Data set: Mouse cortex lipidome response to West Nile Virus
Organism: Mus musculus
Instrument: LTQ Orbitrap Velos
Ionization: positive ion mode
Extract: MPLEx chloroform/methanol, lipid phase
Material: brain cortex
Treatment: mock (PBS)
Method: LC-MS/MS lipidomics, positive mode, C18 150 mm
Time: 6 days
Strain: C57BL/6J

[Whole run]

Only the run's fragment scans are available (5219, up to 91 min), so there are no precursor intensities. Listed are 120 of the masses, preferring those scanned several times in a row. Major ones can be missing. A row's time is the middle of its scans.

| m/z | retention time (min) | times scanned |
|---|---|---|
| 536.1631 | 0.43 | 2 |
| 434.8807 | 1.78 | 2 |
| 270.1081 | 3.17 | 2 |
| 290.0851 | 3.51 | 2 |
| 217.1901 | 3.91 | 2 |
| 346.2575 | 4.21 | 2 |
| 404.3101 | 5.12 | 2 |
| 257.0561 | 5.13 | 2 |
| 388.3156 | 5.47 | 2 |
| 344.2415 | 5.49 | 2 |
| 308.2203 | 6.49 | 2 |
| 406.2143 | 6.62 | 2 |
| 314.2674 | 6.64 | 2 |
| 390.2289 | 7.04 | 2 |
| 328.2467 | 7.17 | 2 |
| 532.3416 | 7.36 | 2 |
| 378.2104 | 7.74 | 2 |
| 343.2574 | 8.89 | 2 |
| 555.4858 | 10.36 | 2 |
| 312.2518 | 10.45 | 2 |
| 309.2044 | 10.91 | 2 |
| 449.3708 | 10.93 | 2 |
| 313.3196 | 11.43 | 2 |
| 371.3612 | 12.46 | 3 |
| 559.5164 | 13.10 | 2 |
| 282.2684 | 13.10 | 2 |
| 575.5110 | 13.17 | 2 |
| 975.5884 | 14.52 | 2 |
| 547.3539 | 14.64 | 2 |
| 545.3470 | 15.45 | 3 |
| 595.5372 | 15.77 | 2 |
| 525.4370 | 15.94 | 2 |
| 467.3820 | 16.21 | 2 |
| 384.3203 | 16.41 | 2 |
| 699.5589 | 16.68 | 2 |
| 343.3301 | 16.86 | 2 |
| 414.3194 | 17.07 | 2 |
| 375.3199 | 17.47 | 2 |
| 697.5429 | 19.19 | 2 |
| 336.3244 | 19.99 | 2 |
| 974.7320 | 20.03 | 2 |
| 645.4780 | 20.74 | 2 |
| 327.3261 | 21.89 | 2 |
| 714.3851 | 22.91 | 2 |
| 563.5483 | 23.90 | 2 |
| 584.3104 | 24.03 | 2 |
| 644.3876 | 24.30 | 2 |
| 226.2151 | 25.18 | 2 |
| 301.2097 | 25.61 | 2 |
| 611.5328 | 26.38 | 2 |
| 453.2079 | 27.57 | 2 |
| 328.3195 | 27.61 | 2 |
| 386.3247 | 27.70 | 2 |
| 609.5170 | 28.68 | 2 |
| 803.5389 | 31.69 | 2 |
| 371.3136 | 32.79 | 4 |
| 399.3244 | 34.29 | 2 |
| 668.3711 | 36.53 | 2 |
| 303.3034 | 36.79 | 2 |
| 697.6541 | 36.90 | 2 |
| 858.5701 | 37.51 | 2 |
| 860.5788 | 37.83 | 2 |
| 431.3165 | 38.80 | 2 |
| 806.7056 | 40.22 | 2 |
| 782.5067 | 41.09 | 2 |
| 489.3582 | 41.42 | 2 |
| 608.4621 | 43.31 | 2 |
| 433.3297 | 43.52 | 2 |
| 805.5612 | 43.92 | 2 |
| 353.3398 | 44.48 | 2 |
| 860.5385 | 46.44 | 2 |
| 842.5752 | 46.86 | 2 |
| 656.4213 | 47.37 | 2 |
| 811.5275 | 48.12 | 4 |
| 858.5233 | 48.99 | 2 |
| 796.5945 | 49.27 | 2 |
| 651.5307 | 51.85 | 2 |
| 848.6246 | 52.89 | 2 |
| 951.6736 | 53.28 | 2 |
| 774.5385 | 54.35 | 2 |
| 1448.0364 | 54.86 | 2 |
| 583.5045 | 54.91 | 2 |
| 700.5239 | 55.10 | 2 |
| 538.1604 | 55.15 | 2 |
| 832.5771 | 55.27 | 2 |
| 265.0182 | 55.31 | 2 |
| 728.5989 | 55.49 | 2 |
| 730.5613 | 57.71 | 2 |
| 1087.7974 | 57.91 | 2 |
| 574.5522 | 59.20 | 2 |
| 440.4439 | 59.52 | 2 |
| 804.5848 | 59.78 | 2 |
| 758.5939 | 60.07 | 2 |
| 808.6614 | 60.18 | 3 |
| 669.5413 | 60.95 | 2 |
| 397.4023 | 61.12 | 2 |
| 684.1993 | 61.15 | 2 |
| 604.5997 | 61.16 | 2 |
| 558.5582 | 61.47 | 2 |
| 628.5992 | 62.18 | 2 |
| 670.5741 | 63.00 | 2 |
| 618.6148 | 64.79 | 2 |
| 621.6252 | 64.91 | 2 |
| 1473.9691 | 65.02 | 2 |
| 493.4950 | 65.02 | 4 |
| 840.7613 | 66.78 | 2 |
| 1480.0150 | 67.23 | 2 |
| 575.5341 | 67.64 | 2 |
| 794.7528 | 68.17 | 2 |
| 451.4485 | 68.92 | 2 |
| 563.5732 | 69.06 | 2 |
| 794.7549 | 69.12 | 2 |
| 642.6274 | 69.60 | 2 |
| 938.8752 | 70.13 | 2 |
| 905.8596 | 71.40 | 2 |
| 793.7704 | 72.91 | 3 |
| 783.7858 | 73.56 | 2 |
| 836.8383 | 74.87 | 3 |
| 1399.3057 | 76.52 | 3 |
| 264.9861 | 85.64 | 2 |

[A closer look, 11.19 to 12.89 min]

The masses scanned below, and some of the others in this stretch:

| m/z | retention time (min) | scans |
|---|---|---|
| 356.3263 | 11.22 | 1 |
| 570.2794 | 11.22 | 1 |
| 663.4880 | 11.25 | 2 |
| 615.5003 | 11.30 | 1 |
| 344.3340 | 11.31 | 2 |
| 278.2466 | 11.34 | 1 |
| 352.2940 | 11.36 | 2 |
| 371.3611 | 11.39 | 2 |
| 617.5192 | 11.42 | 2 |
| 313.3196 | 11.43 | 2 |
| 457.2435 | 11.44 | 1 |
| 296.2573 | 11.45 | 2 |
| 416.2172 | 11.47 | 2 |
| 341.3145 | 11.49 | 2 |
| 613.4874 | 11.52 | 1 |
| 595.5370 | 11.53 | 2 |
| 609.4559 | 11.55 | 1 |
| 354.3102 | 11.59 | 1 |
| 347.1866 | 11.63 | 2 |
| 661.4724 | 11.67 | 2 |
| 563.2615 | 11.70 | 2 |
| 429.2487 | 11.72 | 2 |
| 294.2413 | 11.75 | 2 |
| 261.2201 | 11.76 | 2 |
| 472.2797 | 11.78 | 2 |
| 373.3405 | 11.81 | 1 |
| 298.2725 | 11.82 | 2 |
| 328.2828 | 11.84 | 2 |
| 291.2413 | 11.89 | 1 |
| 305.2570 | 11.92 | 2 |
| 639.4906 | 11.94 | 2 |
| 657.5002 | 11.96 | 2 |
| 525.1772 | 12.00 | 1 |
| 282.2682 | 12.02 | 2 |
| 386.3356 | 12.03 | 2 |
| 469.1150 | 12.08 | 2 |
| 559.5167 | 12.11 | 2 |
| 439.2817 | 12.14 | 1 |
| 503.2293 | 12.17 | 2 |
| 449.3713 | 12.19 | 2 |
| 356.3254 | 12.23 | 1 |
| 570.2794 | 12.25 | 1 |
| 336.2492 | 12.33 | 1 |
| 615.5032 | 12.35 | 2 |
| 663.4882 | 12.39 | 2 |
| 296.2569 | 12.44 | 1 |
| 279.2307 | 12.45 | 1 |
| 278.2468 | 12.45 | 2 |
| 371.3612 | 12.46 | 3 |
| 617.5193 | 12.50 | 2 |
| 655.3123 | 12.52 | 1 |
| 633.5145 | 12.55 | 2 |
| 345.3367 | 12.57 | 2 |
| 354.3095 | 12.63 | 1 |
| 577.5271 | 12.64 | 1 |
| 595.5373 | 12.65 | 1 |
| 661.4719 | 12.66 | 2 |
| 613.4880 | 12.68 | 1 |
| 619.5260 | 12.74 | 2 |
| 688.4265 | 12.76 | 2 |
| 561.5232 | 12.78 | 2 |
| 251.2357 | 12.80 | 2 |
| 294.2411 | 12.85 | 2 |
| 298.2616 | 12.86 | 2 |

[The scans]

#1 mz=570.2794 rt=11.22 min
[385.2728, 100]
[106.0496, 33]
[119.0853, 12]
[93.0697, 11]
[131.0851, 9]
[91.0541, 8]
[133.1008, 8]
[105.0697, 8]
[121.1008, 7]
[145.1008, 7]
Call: C28H44NO9P, seen as [M+H]+: LPS 22:6. Compound class: lysophosphatidylserine.
Assigned peaks:
91.0541 C7H7+
93.0697 C7H9+
105.0697 C8H9+
106.0496 C3H8NO3+
119.0853 C9H11+
121.1008 C9H13+
131.0851 C10H11+
133.1008 C10H13+
145.1008 C11H13+
385.2728 C25H37O3+

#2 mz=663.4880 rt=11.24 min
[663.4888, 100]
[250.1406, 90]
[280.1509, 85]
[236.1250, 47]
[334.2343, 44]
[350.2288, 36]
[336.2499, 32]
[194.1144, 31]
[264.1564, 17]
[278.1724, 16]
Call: Ion formula probably C36H68N2NaO7+. The call may need more than this one scan. Estimated probability 0.68.
Assigned peaks:
194.1144 C9H17NNaO2+
236.1250 C11H19NNaO3+
250.1406 C12H21NNaO3+
264.1564 C13H23NNaO3+
278.1724 C14H25NNaO3+
280.1509 C13H23NNaO4+
334.2343 C18H33NNaO3+
336.2499 C18H35NNaO3+
350.2288 C18H33NNaO4+
663.4888 C36H68N2NaO7+ (precursor)
Ranked candidates for C36H68N2O7 [M+Na]+:
CC(C)CCCCCCCCCCCC(=O)OC(CCCCCCCCCCC(C)C)CC(=O)NCC(=O)NC(CO)C(=O)O (21%)
CC(C)CCCCCCCCCCCC(CC(=O)NCC(=O)NC(CO)C(=O)O)OC(=O)CCCCCCCCCCC(C)C (in silico) (4%)
Topostin D (D640), CCCCCCCCCCCCCC(CC(=O)NCC(=O)NC(CO)C(=O)O)OC(=O)CCCCCCCCCCCC(C)C (3%)
NAGlySer 15:0/16:0, CCCCCCCCCCCCCCC(=O)OC(CCCCCCCC)CCCCCCC(=O)NCC(=O)NC(CO)C(=O)O (3%)
something else (69%)

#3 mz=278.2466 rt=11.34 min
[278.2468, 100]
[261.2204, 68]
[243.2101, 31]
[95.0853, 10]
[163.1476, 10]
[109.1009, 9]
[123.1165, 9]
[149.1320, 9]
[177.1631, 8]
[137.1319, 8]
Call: The ion is C18H32NO+. Estimated probability 0.98.
Assigned peaks:
95.0853 C7H11+
109.1009 C8H13+
123.1165 C9H15+
137.1319 C10H17+
149.1320 C11H17+
163.1476 C12H19+
177.1631 C13H21+
243.2101 C18H27+ loss of H2O + NH3
261.2204 C18H29O+ loss of NH3
278.2468 C18H32NO+ (precursor)

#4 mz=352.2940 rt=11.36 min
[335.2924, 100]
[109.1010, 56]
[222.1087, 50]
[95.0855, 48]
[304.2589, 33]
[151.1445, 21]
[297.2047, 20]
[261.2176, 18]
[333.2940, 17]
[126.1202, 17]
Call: Ion formula probably C20H38N3O2+.

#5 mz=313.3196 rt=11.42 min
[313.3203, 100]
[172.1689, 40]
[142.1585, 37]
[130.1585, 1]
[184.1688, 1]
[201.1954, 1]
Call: Likely formula C19H40N2O ([M+H]+, ion C19H41N2O+). Estimated probability 1.00. Likely class: Carboxylic acids and derivatives.
Assigned peaks:
142.1585 C9H20N+
172.1689 C10H22NO+
313.3203 C19H41N2O+ (precursor)
Ranked candidates for C19H40N2O [M+H]+:
CCCCCCCCNCCC(=O)NCCCCCCCC (in silico) (10%)
something else (90%)

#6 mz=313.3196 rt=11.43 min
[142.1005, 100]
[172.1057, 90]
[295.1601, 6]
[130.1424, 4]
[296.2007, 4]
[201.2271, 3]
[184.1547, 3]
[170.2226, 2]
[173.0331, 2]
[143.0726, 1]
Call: The ion is C19H41N2O+. A better scan would help confirm this.

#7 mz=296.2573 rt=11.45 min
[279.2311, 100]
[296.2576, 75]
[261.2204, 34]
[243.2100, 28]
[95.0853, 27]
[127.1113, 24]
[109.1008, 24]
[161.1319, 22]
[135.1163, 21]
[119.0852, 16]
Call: The ion is C18H34NO2+. Estimated probability 1.00.
Assigned peaks:
95.0853 C7H11+
109.1008 C8H13+
119.0852 C9H11+
127.1113 C8H15O+
135.1163 C10H15+
161.1319 C12H17+
243.2100 C18H27+ loss of 2 H2O + NH3
261.2204 C18H29O+ loss of H2O + NH3
279.2311 C18H31O2+ loss of NH3
296.2576 C18H34NO2+ (precursor)

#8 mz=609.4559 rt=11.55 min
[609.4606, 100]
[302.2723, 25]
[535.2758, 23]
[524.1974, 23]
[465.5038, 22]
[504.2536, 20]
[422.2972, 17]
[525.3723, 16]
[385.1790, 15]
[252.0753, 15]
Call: Ion formula probably C36H62N2NaO4+. Another ion of the same compound would help confirm this. Some main peaks are unassigned, so the spectrum may be mixed.

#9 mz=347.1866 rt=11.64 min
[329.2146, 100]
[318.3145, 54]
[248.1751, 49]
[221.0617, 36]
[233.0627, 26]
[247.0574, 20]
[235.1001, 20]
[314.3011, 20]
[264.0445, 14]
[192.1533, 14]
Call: The ion is C20H28ClN2O+. A better scan would help confirm this.

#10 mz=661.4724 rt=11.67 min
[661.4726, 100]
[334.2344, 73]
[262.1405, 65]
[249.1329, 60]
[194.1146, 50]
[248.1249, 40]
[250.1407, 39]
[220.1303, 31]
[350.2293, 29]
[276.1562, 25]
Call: Candidate ion formulas, none certain: C36H66N2NaO7+, score 0.30. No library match.

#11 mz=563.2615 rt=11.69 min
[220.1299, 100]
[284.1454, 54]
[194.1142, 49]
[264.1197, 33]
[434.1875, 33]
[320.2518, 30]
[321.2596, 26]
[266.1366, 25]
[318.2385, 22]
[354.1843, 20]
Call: Candidate ion formulas, none certain: C28H44NaO8S+, score 0.29. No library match.

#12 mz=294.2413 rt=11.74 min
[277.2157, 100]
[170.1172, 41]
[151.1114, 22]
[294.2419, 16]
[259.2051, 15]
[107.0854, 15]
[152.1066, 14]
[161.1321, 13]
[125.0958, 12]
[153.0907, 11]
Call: The ion is C18H32NO2+. Estimated probability 1.00.
Assigned peaks:
107.0854 C8H11+
125.0958 C8H13O+
151.1114 C10H15O+
152.1066 C9H14NO+
153.0907 C9H13O2+
161.1321 C12H17+
170.1172 C9H16NO2+
259.2051 C18H27O+ loss of H2O + NH3
277.2157 C18H29O2+ loss of NH3
294.2419 C18H32NO2+ (precursor)

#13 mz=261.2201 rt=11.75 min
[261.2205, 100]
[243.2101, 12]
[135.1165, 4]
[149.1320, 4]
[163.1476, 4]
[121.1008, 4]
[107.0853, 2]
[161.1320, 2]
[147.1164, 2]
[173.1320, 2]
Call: The ion is C18H29O+. Estimated probability 1.00.
Assigned peaks:
107.0853 C8H11+
121.1008 C9H13+
135.1165 C10H15+
147.1164 C11H15+
149.1320 C11H17+
161.1320 C12H17+
163.1476 C12H19+ loss of C6H10O
173.1320 C13H17+ loss of C5H12O
243.2101 C18H27+ loss of H2O
261.2205 C18H29O+ (precursor)

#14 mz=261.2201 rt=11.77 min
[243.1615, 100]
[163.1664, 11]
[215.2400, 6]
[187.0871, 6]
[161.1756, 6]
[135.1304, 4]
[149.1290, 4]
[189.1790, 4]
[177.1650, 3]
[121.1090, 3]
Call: The ion is C18H29O+. A better scan would help confirm this. Some main peaks are unassigned, so the spectrum may be mixed.

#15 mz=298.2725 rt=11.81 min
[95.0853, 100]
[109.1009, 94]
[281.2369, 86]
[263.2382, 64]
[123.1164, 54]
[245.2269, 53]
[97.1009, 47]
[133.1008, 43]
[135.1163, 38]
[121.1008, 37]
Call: The ion is C18H36NO2+. Estimated probability 0.97.
Assigned peaks:
95.0853 C7H11+
97.1009 C7H13+
109.1009 C8H13+
121.1008 C9H13+
123.1164 C9H15+
133.1008 C10H13+
135.1163 C10H15+
245.2269 C18H29+ loss of 2 H2O + NH3

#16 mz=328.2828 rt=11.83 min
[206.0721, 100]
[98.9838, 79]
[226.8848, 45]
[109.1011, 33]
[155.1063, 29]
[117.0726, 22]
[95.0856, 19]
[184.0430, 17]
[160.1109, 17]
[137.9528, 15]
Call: Likely formula C19H37NO3 ([M+H]+, ion C19H38NO3+).

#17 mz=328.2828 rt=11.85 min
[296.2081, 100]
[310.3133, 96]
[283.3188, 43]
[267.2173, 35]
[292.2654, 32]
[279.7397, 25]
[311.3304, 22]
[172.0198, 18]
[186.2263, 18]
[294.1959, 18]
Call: Ion formula probably C19H38NO3+. Some main peaks are unassigned, so the spectrum may be mixed.

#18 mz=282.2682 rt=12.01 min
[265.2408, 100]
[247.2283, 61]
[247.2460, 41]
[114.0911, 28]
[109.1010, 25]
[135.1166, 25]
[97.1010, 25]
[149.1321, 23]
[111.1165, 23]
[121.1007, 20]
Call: No formula scored well. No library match.

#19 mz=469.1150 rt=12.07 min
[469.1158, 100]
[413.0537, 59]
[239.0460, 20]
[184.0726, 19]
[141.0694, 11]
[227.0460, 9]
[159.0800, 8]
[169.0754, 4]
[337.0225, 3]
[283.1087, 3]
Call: Losses from the precursor: C4H8 to 413.0537. Fragments with one fitting formula: 141.0694 C11H9+. No formula scored well. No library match.

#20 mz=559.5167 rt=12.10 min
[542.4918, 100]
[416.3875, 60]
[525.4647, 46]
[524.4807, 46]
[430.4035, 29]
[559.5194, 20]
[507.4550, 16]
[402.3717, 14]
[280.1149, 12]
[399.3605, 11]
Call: Ion formula probably C36H67N2O2+. Estimated probability 0.81.
Assigned peaks:
399.3605 C28H47O+
402.3717 C27H48NO+
416.3875 C28H50NO+
430.4035 C29H52NO+
524.4807 C36H62NO+ loss of H2O + NH3
542.4918 C36H64NO2+ loss of NH3
559.5194 C36H67N2O2+ (precursor)

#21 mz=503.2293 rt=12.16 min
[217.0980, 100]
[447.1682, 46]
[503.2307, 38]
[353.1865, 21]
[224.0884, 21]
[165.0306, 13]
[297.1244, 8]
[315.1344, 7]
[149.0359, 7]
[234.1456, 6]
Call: Losses from the precursor: C4H8 to 447.1682. Candidate ion formulas, none certain: C24H41O7P2+, score 0.65. If right, neutral C24H40O7P2, [M+H]+. Under C24H41O7P2+: fragment formulas: 447.1682 C20H33O7P2+, 353.1865 C19H30O4P+, 297.1244 C15H22O4P+, 217.0980 C10H18O3P+, 165.0306 C5H10O4P+, 149.0359 C5H10O3P+. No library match.

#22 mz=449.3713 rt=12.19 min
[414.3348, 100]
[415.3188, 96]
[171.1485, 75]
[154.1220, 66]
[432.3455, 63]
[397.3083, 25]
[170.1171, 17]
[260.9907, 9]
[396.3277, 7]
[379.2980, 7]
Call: Ion formula probably C27H49N2O3+. Estimated probability 0.81.
Assigned peaks:
154.1220 C9H16NO+
170.1171 C9H16NO2+
171.1485 C9H19N2O+
414.3348 C27H44NO2+ loss of H2O + NH3
432.3455 C27H46NO3+ loss of NH3

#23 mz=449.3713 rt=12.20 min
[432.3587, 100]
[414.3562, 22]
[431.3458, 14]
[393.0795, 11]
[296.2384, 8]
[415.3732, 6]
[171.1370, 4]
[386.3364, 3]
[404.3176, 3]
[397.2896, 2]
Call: Ion formula probably C27H49N2O3+. A better scan would help confirm this. Some main peaks are unassigned, so the spectrum may be mixed.

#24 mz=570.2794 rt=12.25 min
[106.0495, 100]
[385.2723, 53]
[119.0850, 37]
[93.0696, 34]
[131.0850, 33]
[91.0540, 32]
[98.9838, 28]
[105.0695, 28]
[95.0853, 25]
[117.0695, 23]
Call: C28H44NO9P, seen as [M+H]+: LPS 22:6. (lysophosphatidylserine).
Assigned peaks:
91.0540 C7H7+
93.0696 C7H9+
95.0853 C7H11+
98.9838 H4O4P+
105.0695 C8H9+
106.0495 C3H8NO3+
117.0695 C9H9+
119.0850 C9H11+
131.0850 C10H11+
385.2723 C25H37O3+

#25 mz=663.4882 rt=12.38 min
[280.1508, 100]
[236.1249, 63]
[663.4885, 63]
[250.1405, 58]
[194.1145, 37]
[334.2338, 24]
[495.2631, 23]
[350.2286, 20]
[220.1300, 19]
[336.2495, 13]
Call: Candidate ion formulas, none certain: C36H68N2NaO7+, score 0.25. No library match.

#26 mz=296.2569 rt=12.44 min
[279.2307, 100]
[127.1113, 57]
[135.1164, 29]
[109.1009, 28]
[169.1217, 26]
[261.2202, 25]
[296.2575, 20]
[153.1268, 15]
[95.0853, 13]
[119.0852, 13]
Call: The ion is C18H34NO2+. Estimated probability 0.98.
Assigned peaks:
95.0853 C7H11+
109.1009 C8H13+
119.0852 C9H11+
127.1113 C8H15O+
135.1164 C10H15+
153.1268 C10H17O+
169.1217 C10H17O2+
261.2202 C18H29O+ loss of H2O + NH3
279.2307 C18H31O2+ loss of NH3
296.2575 C18H34NO2+ (precursor)

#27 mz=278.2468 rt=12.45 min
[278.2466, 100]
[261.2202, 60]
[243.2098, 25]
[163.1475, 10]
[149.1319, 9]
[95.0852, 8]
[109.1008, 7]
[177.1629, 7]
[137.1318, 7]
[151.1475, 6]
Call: The ion is C18H32NO+. Estimated probability 0.98.
Assigned peaks:
95.0852 C7H11+
109.1008 C8H13+
137.1318 C10H17+
149.1319 C11H17+
151.1475 C11H19+
163.1475 C12H19+
177.1629 C13H21+
243.2098 C18H27+ loss of H2O + NH3
261.2202 C18H29O+ loss of NH3
278.2466 C18H32NO+ (precursor)

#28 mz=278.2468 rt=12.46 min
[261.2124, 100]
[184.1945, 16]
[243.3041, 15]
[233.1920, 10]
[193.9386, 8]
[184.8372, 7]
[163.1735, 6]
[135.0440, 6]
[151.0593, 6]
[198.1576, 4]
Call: The ion is C18H32NO+. A better scan would help confirm this. Some main peaks are unassigned, so the spectrum may be mixed.

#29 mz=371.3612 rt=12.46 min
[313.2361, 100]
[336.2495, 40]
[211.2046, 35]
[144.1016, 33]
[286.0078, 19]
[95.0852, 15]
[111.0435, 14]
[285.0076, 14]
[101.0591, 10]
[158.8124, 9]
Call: Ion formula probably C22H47N2O2+. A better scan would help confirm this. Some main peaks are unassigned, so the spectrum may be mixed.

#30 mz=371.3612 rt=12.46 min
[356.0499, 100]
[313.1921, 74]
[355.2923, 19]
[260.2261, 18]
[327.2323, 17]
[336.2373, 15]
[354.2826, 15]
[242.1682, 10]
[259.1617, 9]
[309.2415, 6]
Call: Ion formula probably C22H47N2O2+. A better scan would help confirm this. Some main peaks are unassigned, so the spectrum may be mixed.

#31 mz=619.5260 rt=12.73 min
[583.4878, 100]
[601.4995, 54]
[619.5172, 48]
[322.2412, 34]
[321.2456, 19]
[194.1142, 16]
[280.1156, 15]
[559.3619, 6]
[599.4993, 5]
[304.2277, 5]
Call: Ion formula probably C39H71O5+. A better scan would help confirm this. Some main peaks are unassigned, so the spectrum may be mixed.

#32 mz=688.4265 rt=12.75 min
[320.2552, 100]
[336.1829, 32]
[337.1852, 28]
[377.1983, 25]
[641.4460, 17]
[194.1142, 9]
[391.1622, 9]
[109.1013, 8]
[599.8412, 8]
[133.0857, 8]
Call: Candidate ion formulas, none certain: C32H66NO12S+, score 0.58. Under C32H66NO12S+: fragments: 641.4460 C32H65O12+, 391.1622 C14H31O10S+, 377.1983 C18H33O6S+, 337.1852 C15H29O8+, 336.1829 C15H30NO5S+, 133.0857 C6H13O3+, 109.1013 C8H13+. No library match.

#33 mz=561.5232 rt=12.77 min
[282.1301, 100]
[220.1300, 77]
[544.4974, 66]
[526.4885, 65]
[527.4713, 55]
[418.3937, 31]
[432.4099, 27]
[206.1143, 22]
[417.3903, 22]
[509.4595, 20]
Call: Losses from the precursor: NH3 to 544.4974, H2O + NH3 to 526.4885. No formula scored well. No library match.

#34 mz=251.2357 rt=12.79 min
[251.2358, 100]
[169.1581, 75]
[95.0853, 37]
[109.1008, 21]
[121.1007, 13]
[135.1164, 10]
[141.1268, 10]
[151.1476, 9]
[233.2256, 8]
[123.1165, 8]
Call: Likely formula C17H30O ([M+H]+, ion C17H31O+). Estimated probability 0.84.
Assigned peaks:
95.0853 C7H11+
109.1008 C8H13+
121.1007 C9H13+
123.1165 C9H15+
135.1164 C10H15+
141.1268 C9H17O+
151.1476 C11H19+
169.1581 C11H21O+ loss of C6H10
233.2256 C17H29+ loss of H2O
251.2358 C17H31O+ (precursor)
Ranked candidates for C17H30O [M+H]+:
CCCCCCCCC(=O)C=CC1CCCCC1 (in silico) (12%)
heptadeca-3,7-dien-9-one, CCC=CCCC=CC(=O)CCCCCCCC (6%)
something else (82%)

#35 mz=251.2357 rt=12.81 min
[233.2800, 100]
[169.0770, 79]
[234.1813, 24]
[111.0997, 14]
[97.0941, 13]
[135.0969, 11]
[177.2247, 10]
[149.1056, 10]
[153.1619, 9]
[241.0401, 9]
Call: The ion is C17H31O+. A better scan would help confirm this. Some main peaks are unassigned, so the spectrum may be mixed.

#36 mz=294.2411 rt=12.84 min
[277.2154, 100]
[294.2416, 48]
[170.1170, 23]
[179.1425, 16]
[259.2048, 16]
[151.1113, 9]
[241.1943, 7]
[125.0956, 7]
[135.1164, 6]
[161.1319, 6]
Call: The ion is C18H32NO2+. Estimated probability 1.00.
Assigned peaks:
125.0956 C8H13O+
135.1164 C10H15+
151.1113 C10H15O+
161.1319 C12H17+
170.1170 C9H16NO2+
179.1425 C12H19O+
241.1943 C18H25+ loss of 2 H2O + NH3
259.2048 C18H27O+ loss of H2O + NH3
277.2154 C18H29O2+ loss of NH3
294.2416 C18H32NO2+ (precursor)

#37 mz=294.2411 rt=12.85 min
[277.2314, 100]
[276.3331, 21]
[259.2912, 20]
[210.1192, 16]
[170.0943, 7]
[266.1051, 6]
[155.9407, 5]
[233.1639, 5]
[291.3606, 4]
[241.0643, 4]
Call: The ion is C18H32NO2+. A better scan would help confirm this. Some main peaks are unassigned, so the spectrum may be mixed.

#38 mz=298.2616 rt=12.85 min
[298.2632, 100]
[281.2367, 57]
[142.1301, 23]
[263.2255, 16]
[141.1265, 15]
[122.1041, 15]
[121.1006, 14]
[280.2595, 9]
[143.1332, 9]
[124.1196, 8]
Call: Losses from the precursor: NH3 to 281.2367, H2O + NH3 to 263.2255. No formula scored well. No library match.

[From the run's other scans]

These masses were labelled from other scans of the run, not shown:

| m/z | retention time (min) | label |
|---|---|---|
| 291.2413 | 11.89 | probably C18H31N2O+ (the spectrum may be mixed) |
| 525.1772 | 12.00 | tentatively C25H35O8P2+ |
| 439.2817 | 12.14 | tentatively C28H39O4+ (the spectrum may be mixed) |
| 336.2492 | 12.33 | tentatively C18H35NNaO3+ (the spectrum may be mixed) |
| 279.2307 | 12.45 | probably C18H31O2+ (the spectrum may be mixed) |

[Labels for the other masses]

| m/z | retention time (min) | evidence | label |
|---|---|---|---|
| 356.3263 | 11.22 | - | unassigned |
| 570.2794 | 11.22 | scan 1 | putatively LPS 22:6, C28H44NO9P [M+H]+ |
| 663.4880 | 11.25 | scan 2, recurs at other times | tentatively C36H68N2NaO7+ (perhaps background, or a peak's tail) |
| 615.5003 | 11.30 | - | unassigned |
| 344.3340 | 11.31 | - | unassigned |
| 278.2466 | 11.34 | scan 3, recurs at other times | C18H32NO+ (perhaps background, or a peak's tail) |
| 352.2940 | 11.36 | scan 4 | tentatively C20H38N3O2+ |
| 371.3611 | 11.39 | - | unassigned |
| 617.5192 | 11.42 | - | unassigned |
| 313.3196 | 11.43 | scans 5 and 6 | probably C19H40N2O [M+H]+ |
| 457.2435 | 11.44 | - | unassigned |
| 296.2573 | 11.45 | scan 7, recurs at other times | C18H34NO2+ (perhaps background, or a peak's tail) |
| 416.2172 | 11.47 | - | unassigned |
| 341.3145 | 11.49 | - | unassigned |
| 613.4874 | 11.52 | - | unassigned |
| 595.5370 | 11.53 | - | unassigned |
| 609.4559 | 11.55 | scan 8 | tentatively C36H62N2NaO4+ (the spectrum may be mixed) |
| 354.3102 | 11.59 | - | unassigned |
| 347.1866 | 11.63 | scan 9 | probably C20H28ClN2O+ |
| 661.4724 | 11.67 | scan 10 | unassigned |
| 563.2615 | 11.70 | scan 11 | unassigned |
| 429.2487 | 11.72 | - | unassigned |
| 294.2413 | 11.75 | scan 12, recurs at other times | C18H32NO2+ (perhaps background, or a peak's tail) |
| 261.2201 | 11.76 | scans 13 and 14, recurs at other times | C18H29O+ (perhaps background, or a peak's tail) |
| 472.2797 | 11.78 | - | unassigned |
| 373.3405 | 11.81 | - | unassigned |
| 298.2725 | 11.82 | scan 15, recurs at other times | C18H36NO2+ (perhaps background, or a peak's tail) |
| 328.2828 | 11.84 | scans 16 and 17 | probably C19H37NO3 [M+H]+ |
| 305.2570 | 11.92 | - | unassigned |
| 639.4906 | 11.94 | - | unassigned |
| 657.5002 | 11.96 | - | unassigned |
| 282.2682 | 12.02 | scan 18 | unassigned |
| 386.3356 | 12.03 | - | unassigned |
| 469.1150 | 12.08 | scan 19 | unassigned |
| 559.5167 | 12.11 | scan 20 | tentatively C36H67N2O2+ |
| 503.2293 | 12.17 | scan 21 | unassigned |
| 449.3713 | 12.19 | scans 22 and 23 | tentatively C27H49N2O3+ |
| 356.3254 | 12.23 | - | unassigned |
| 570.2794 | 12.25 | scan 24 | putatively LPS 22:6, C28H44NO9P [M+H]+ |
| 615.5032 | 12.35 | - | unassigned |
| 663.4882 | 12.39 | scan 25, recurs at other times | unassigned (perhaps background, or a peak's tail) |
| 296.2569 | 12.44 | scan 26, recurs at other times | C18H34NO2+ (perhaps background, or a peak's tail) |
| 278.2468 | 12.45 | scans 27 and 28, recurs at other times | C18H32NO+ (perhaps background, or a peak's tail) |
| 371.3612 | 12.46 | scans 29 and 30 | tentatively C22H47N2O2+ (the spectrum may be mixed) |
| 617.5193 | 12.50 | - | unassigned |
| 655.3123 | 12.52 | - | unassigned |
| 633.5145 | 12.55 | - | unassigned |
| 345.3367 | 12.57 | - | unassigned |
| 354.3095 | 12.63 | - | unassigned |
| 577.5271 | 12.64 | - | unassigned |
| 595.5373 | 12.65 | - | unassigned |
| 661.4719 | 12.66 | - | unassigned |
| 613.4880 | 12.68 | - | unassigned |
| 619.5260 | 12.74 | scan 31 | tentatively C39H71O5+ (the spectrum may be mixed) |
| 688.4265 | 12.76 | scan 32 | unassigned |
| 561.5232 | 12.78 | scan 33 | unassigned |
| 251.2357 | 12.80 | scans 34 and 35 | probably C17H30O [M+H]+ |
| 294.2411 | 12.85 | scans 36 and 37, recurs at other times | C18H32NO2+ (perhaps background, or a peak's tail) |
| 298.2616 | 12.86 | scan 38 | unassigned |